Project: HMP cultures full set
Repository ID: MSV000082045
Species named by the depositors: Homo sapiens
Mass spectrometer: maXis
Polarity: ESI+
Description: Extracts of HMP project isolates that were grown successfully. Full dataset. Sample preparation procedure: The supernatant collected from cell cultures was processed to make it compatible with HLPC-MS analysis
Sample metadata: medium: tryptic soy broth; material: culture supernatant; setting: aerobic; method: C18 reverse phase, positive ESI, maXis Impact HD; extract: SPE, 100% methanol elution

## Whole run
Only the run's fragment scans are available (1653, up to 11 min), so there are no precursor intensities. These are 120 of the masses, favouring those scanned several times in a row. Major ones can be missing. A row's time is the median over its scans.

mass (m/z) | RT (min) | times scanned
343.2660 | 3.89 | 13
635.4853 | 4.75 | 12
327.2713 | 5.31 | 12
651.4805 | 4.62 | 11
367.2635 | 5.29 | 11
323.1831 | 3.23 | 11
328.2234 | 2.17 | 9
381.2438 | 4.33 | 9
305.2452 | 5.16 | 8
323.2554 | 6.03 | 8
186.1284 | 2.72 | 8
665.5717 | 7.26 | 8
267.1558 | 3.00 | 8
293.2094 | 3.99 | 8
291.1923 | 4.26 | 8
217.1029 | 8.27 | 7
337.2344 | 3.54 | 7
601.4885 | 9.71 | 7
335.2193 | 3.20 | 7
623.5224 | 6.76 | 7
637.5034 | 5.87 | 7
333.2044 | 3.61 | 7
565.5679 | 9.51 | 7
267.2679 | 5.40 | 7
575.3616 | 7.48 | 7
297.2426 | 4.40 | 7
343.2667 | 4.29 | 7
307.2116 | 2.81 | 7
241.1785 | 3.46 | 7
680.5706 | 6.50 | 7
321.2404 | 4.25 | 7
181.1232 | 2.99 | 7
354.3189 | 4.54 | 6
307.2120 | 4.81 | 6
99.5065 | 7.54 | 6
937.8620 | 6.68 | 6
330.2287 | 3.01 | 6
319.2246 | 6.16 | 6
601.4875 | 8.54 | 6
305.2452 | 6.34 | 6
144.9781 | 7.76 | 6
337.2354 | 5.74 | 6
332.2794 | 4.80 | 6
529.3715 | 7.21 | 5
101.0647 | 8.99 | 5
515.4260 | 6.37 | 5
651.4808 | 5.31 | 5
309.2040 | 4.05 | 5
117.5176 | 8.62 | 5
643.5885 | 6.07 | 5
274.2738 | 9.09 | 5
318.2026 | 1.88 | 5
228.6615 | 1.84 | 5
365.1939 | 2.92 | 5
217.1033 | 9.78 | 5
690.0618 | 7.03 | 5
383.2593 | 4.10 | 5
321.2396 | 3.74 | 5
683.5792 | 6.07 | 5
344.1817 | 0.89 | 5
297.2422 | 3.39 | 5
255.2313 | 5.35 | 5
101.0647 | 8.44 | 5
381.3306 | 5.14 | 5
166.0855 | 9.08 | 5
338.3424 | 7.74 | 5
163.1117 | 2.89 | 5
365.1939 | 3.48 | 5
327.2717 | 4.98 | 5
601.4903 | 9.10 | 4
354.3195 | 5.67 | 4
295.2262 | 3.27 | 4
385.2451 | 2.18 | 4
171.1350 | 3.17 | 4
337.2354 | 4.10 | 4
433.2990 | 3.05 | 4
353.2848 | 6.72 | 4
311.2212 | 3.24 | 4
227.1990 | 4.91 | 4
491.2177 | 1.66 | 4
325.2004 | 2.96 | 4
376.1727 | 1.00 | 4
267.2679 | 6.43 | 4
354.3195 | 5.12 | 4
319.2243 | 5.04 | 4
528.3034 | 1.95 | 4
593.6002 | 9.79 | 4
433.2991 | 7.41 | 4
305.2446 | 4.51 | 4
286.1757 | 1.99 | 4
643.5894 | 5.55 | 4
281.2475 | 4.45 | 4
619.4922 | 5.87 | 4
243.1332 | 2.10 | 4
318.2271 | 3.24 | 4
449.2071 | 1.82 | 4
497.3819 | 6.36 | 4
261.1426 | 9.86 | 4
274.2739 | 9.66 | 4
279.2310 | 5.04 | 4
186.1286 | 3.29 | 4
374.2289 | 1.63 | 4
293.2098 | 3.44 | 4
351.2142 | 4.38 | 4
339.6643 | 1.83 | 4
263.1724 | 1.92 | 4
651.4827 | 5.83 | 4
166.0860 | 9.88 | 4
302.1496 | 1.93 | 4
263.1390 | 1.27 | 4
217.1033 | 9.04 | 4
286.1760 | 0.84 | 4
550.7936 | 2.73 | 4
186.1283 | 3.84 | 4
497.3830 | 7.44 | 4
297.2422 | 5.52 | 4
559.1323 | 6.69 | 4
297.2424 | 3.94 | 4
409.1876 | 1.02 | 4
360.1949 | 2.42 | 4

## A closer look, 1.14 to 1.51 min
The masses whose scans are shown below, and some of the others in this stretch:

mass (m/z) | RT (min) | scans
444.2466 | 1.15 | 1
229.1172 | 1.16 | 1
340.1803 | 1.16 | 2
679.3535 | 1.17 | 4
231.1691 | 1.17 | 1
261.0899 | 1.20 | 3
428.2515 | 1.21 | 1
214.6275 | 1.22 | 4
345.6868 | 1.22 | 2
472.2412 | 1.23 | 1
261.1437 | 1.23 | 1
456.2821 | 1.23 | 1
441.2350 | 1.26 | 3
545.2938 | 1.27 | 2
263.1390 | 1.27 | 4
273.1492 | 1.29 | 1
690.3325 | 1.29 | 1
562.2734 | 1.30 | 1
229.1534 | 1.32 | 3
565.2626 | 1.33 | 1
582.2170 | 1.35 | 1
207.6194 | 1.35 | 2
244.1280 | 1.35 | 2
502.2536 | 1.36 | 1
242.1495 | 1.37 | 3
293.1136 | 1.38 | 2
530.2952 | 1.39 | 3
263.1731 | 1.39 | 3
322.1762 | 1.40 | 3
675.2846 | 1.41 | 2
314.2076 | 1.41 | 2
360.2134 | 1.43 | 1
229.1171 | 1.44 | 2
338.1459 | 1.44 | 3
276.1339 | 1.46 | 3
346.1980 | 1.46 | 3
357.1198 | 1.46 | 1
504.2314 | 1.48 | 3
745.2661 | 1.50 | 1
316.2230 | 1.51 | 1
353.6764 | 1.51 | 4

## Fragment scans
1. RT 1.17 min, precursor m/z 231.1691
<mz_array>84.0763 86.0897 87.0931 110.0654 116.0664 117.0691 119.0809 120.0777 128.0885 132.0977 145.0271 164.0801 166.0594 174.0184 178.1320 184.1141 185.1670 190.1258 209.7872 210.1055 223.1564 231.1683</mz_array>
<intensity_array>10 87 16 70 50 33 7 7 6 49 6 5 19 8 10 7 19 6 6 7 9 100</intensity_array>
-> Ion formula C11H23N2O3+; adduct and structure open. A better scan would help confirm this. Much of the strong signal is not assigned to this ion.

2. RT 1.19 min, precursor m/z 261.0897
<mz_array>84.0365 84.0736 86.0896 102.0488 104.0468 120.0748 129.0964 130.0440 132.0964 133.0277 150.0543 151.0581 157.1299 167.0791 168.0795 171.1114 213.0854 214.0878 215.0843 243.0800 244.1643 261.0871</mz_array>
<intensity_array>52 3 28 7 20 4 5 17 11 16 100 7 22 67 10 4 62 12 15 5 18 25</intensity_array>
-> Tentatively PyroGlu-Met, CSCCC(NC(=O)C1CCC(=O)N1)C(=O)O or a related isomer (C10H16N2O4S, [M+H]+). Confidence 0.68.
Peak formulas, by exact mass:
  133.0277 = C8H5O2+
  150.0543 = C8H8NO2+
  171.1114 = C8H15N2O2+ (loss of C2H2O2S)
  213.0854 = C9H13N2O4+ (loss of CH4S)
  215.0843 = C9H15N2O2S+ (loss of CH2O2)
  243.0800 = C10H15N2O3S+ (loss of H2O)
  261.0871 = precursor
Structure candidates for C10H16N2O4S [M+H]+, most likely first:
  PyroGlu-Met, CSCCC(NC(=O)C1CCC(=O)N1)C(=O)O, p=18%
  something else, p=82%

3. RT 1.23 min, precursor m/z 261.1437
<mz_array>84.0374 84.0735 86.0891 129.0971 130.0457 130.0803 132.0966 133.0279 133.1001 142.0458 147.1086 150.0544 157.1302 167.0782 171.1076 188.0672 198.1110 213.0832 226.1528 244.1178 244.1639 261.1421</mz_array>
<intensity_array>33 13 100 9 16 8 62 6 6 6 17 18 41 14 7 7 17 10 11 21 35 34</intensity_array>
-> Ion formula probably C11H21N2O5+. A better scan would help confirm this. Much of the strong signal is not assigned to this ion.

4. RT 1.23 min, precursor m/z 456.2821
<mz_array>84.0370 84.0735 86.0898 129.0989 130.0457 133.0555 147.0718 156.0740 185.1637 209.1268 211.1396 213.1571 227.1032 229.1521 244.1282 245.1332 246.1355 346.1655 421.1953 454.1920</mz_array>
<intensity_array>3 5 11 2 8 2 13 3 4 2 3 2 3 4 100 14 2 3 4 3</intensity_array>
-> Ion formula probably C21H38N5O6+. Confidence 0.81.
Peak formulas, by exact mass:
  185.1637 = C10H21N2O+
  244.1282 = C10H18N3O4+
Structure candidates for C21H37N5O6 [M+H]+, most likely first:
  CCC(C)C(N)C(=O)NC(C(=O)N1CCCC1C(=O)NC(CCC(N)=O)C(=O)O)C(C)C (in silico), p=6%
  CC(C)CC(N)C(=O)NC(C(=O)N1CCCC1C(=O)NC(CCC(N)=O)C(=O)O)C(C)C (in silico), p=4%
  something else, p=90%

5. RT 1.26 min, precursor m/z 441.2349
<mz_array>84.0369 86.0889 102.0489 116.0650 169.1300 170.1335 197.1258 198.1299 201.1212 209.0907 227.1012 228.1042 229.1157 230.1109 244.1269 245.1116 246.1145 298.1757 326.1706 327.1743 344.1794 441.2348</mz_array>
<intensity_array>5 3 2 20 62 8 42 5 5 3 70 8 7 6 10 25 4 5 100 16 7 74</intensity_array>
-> Ion C20H33N4O7+, likely [M+H]+ of C20H32N4O7; structure open. Confidence 0.97.
Peak formulas, by exact mass:
  201.1212 = C9H17N2O3+
  227.1012 = C10H15N2O4+
  244.1269 = C10H18N3O4+ (loss of C10H15NO3)
  245.1116 = C10H17N2O5+ (loss of C10H16N2O2)
  298.1757 = C14H24N3O4+ (loss of C6H9NO3)
  326.1706 = C15H24N3O5+ (loss of C5H9NO2)
  344.1794 = C15H26N3O6+ (loss of C5H7NO)
  441.2348 = precursor
Structure candidates for C20H32N4O7 [M+H]+, most likely first:
  CC(C)C(NC(=O)C1CCCN1)C(=O)NC(CCC(=O)O)C(=O)N1CCCC1C(=O)O (in silico), p=14%
  something else, p=86%

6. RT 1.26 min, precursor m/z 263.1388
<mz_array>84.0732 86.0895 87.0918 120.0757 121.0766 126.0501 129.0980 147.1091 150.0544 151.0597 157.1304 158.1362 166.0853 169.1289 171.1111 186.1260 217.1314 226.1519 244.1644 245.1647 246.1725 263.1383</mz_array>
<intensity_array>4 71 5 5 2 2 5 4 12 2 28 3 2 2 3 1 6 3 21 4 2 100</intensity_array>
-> Ion formula probably C14H19N2O3+. A better scan would help confirm this. Much of the strong signal is not assigned to this ion.

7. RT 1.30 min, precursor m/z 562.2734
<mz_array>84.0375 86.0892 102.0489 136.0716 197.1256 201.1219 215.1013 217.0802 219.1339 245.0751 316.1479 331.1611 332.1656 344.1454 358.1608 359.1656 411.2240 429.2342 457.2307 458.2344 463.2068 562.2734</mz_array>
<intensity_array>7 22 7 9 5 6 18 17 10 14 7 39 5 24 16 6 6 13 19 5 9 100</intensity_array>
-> Ion formula probably C23H40N5O11+. A better scan would help confirm this. Confidence 0.63.
Peak formulas, by exact mass:
  136.0716 = C3H10N3O3+
  197.1256 = C8H15N5O+•
  201.1219 = C9H17N2O3+
  215.1013 = C9H15N2O4+
  217.0802 = C8H13N2O5+
  219.1339 = C9H19N2O4+
  245.0751 = C9H13N2O6+
  316.1479 = C13H22N3O6+
  344.1454 = C14H22N3O7+
  358.1608 = C15H24N3O7+
  457.2307 = C20H33N4O8+ (loss of C3H7NO3)
  562.2734 = precursor

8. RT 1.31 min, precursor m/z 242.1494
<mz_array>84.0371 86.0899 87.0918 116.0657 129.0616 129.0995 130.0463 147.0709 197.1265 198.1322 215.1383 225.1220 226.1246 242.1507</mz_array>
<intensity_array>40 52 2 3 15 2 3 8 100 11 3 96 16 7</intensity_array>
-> Tentatively CC(C)CC1NC(=O)C(CCC(N)=O)NC1=O or a related isomer (C11H19N3O3, [M+H]+). Confidence 0.61. Class: Carboxylic acids and derivatives. A better scan would help confirm this.
Peak formulas, by exact mass:
  197.1265 = C10H17N2O2+ (loss of CH3NO)
  225.1220 = C11H17N2O3+ (loss of NH3)
  242.1507 = precursor

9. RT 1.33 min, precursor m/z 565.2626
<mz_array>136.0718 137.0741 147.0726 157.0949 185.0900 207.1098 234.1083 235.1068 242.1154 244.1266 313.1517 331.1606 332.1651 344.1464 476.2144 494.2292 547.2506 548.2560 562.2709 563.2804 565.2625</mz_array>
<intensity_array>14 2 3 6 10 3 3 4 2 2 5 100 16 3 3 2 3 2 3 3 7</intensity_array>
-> Ion C25H37N6O9+, likely [M+H]+ of C25H36N6O9; structure open. Confidence 0.99.
Peak formulas, by exact mass:
  136.0718 = C3H10N3O3+
  235.1068 = C12H15N2O3+
  331.1606 = C13H23N4O6+
  565.2625 = precursor
Structure candidates for C25H36N6O9 [M+H]+, most likely first:
  CC(N)C(=O)NC(Cc1ccc(O)cc1)C(=O)N1CCCC1C(=O)NC(CO)C(=O)NCC(=O)NC(C)C(=O)O (in silico), p=10%
  CC(NC(=O)CNC(=O)C(CO)NC(=O)C1CCCN1C(=O)C(C)NC(=O)C(N)Cc1ccc(O)cc1)C(=O)O (in silico), p=3%
  something else, p=87%

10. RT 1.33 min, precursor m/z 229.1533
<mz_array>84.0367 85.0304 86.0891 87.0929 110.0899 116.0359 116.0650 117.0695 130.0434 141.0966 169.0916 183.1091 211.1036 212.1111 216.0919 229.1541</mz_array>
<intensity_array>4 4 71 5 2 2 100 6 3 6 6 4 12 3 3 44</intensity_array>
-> Ion formula C11H21N2O3+; adduct and structure open. A better scan would help confirm this. Much of the strong signal is not assigned to this ion.

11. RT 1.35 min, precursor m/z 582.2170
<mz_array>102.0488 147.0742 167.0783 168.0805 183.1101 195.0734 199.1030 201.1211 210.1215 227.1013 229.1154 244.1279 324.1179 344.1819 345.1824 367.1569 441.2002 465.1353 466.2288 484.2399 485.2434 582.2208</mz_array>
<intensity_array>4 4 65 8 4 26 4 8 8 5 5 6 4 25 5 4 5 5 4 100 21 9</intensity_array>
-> Ion C21H37N5O12P+, likely [M+H]+ of C21H36N5O12P; structure open. Confidence 0.89.
Peak formulas, by exact mass:
  210.1215 = C10H16N3O2+
  227.1013 = C10H15N2O4+
  244.1279 = C10H18N3O4+
  441.2002 = C17H34N2O9P+ (loss of C4H3N3O3)
  465.1353 = C16H26N4O10P+ (loss of C5H11NO2)
  484.2399 = C21H34N5O8+ (loss of H3PO4)
  582.2208 = precursor

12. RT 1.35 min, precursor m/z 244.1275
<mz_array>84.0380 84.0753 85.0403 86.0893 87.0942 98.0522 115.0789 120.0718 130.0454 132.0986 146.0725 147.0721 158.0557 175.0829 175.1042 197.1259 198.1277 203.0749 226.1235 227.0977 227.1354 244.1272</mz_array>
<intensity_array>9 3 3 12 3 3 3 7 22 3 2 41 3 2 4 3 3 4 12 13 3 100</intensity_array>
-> Ion formula probably C10H18N3O4+. May be an in-source fragment.

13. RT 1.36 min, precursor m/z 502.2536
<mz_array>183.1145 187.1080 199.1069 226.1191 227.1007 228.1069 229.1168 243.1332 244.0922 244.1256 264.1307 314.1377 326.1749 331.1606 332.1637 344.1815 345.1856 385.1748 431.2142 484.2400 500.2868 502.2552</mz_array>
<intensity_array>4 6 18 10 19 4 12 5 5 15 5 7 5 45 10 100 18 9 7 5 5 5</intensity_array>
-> Candidate ion formulas, none certain: C26H36N3O7+ 0.25.

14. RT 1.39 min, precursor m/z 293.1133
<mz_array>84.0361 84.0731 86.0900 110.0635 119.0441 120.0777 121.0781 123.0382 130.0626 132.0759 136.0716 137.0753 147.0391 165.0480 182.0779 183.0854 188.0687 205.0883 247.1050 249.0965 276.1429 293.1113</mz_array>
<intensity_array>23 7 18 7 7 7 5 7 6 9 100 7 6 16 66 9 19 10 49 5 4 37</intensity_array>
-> Ion formula probably C14H17N2O5+.

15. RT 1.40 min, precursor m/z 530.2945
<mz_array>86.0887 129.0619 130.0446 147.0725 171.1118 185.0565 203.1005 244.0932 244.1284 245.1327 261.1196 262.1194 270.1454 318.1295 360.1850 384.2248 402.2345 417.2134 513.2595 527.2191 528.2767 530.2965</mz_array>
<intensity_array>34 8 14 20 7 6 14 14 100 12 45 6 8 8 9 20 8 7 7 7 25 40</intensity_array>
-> Tentatively CCC(C)C(N)C(=O)NCC(=O)NC(C(=O)NC(CC(N)=O)C(=O)NC(CCC(N)=O)C(=O)O)C(C)C or a related isomer (C22H39N7O8, [M+H]+). A better scan would help confirm this. Confidence 0.50.
Peak formulas, by exact mass:
  171.1118 = C8H15N2O2+
  261.1196 = C9H17N4O5+
  318.1295 = C12H20N3O7+
  384.2248 = C17H30N5O5+ (loss of C5H10N2O3)
  402.2345 = C17H32N5O6+ (loss of C5H8N2O2)
  417.2134 = C21H29N4O5+
  530.2965 = precursor
Structure candidates for C22H39N7O8 [M+H]+, most likely first:
  CCC(C)C(N)C(=O)NCC(=O)NC(C(=O)NC(CC(N)=O)C(=O)NC(CCC(N)=O)C(=O)O)C(C)C, p=16%
  CC(C)CC(N)C(=O)NCC(=O)NC(C(=O)NC(CC(N)=O)C(=O)NC(CCC(N)=O)C(=O)O)C(C)C (in silico), p=3%
  something else, p=81%

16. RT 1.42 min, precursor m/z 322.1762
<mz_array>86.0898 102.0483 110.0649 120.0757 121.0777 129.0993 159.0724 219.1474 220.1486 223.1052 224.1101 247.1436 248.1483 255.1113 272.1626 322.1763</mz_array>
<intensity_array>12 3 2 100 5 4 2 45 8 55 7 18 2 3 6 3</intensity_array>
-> Ion C16H24N3O4+, likely [M+H]+ of C16H23N3O4; structure open. A better scan would help confirm this. Confidence 0.88.
Peak formulas, by exact mass:
  120.0757 = C3H10N3O2+
  219.1474 = C13H19N2O+ (loss of C3H5NO3)
  247.1436 = C14H19N2O2+ (loss of C2H5NO2)
  322.1763 = precursor
Structure candidates for C16H23N3O4 [M+H]+, most likely first:
  Phe-Val-Gly, CC(C)C(NC(=O)C(N)Cc1ccccc1)C(=O)NCC(=O)O, p=30%
  Val-Phe-Gly, CC(C)C(N)C(=O)NC(Cc1ccccc1)C(=O)NCC(=O)O, p=6%
  Phe-Gly-Val, CC(C)C(NC(=O)CNC(=O)C(N)Cc1ccccc1)C(=O)O, p=3%
  something else, p=61%

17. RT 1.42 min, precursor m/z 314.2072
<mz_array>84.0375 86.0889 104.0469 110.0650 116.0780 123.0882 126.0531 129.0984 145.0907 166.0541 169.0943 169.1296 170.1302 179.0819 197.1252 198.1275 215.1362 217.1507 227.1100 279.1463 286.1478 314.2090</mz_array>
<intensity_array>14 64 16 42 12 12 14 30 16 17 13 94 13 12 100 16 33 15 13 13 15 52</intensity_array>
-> Ion formula probably C15H28N3O4+. A better scan would help confirm this. Much of the strong signal is not assigned to this ion.

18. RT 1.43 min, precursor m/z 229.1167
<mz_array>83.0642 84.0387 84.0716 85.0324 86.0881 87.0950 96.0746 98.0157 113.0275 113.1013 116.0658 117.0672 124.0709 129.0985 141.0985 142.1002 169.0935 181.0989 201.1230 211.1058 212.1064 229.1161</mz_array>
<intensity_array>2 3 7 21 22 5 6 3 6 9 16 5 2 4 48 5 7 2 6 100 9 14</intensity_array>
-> Ion formula probably C10H17N2O4+. A better scan would help confirm this.

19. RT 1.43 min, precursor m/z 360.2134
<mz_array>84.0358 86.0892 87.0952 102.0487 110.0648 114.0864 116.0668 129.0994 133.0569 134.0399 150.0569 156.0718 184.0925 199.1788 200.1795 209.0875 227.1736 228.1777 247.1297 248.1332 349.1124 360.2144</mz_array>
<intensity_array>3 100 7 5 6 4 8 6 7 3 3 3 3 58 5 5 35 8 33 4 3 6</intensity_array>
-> Ion C16H30N3O6+, likely [M+H]+ of C16H29N3O6; structure open. Confidence 0.91.
Peak formulas, by exact mass:
  199.1788 = C11H23N2O+ (loss of C5H7NO5)
  227.1736 = C12H23N2O2+ (loss of C4H7NO4)
  247.1297 = C10H19N2O5+ (loss of C6H11NO)
  360.2144 = precursor

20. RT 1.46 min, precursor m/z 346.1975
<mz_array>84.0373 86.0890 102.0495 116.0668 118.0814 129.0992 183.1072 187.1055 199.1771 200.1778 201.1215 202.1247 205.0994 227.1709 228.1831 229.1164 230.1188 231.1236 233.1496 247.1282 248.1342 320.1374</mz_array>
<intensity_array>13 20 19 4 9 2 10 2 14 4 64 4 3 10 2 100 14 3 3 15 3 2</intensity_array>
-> Ion C15H28N3O6+, likely [M+H]+ of C15H27N3O6; structure open. Confidence 0.90.
Peak formulas, by exact mass:
  201.1215 = C9H17N2O3+ (loss of C6H11NO3)
  229.1164 = C10H17N2O4+ (loss of C5H11NO2)
  247.1282 = C10H19N2O5+ (loss of C5H9NO)
Structure candidates for C15H27N3O6 [M+H]+, most likely first:
  Val-Glu-Val, CC(C)C(N)C(=O)NC(CCC(=O)O)C(=O)NC(C(=O)O)C(C)C, p=8%
  Glu-Val-Val, CC(C)C(NC(=O)C(NC(=O)C(N)CCC(=O)O)C(C)C)C(=O)O, p=3%
  something else, p=89%

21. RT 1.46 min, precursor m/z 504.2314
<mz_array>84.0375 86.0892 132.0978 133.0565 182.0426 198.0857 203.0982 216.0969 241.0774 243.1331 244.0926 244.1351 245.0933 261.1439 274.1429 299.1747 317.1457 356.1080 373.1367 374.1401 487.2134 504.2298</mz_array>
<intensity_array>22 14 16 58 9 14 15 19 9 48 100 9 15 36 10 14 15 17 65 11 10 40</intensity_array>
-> Ion formula probably C20H34N5O10+. Confidence 0.59.
Peak formulas, by exact mass:
  198.0857 = C8H12N3O3+
  216.0969 = C8H14N3O4+
  241.0774 = C5H13N4O7+
  243.1331 = C11H19N2O4+
  244.0926 = C9H14N3O5+
  261.1439 = C11H21N2O5+
  274.1429 = C16H20NO3+
  299.1747 = C18H23N2O2+
  356.1080 = C14H18N3O8+ (loss of C6H16N2O2)
  504.2298 = precursor

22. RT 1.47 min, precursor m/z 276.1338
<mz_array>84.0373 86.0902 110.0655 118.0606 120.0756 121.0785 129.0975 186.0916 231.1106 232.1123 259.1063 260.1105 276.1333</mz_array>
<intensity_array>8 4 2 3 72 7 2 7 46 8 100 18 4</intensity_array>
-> Ion formula probably C14H18N3O3+. Confidence 0.54.
Peak formulas, by exact mass:
  120.0756 = C3H10N3O2+ (loss of C11H8O)
  186.0916 = C12H12NO+ (loss of C2H6N2O2)
  231.1106 = C13H15N2O2+ (loss of CH3NO)
  259.1063 = C14H15N2O3+ (loss of NH3)
  276.1333 = precursor
Structure candidates for C14H17N3O3 [M+H]+, most likely first:
  Cyclo(S-Phe-S-Gln), NC(=O)CCC1NC(=O)C(Cc2ccccc2)NC1=O, p=45%
  something else, p=55%

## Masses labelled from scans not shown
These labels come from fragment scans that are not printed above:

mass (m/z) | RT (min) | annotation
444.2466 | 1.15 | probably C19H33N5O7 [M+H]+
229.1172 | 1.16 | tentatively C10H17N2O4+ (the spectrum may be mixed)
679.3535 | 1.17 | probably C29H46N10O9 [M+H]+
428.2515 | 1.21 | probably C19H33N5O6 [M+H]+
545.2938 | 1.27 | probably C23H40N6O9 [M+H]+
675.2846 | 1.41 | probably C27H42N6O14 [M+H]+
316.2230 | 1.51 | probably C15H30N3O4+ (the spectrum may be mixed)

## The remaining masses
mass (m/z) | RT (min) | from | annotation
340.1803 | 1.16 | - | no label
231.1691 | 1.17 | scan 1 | probably C11H23N2O3+ (the spectrum may be mixed)
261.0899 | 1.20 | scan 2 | tentatively PyroGlu-Met or an isomer, C10H16N2O4S [M+H]+
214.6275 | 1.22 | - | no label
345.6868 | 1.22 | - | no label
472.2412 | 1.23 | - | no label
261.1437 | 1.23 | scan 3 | tentatively C11H21N2O5+ (the spectrum may be mixed)
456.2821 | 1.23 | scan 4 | tentatively C21H38N5O6+
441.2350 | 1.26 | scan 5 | probably C20H32N4O7 [M+H]+
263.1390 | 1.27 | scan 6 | tentatively C14H19N2O3+ (the spectrum may be mixed)
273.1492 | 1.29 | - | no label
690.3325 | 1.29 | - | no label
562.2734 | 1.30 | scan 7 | tentatively C23H40N5O11+
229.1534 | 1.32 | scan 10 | probably C11H21N2O3+ (the spectrum may be mixed)
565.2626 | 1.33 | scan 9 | probably C25H36N6O9 [M+H]+
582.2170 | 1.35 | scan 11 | probably C21H36N5O12P [M+H]+
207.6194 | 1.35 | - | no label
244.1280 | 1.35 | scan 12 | tentatively C10H18N3O4+
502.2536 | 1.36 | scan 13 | no label
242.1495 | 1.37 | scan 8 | tentatively CC(C)CC1NC(=O)C(CCC(N)=O)NC1=O or an isomer, C11H19N3O3 [M+H]+
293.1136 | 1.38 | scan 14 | tentatively C14H17N2O5+
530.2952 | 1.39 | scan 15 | tentatively CCC(C)C(N)C(=O)NCC(=O)NC(C(=O)NC(CC(N)=O)C(=O)NC(CCC(N)=O)C(=O)O)C(C)C or an isomer, C22H39N7O8 [M+H]+
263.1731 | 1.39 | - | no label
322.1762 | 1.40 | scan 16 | probably C16H23N3O4 [M+H]+
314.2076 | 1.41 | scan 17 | tentatively C15H28N3O4+ (the spectrum may be mixed)
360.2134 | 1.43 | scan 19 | probably C16H29N3O6 [M+H]+
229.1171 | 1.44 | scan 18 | tentatively C10H17N2O4+
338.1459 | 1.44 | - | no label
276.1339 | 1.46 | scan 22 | tentatively C14H18N3O3+
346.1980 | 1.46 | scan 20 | probably C15H27N3O6 [M+H]+
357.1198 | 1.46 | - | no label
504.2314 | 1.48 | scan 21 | tentatively C20H34N5O10+
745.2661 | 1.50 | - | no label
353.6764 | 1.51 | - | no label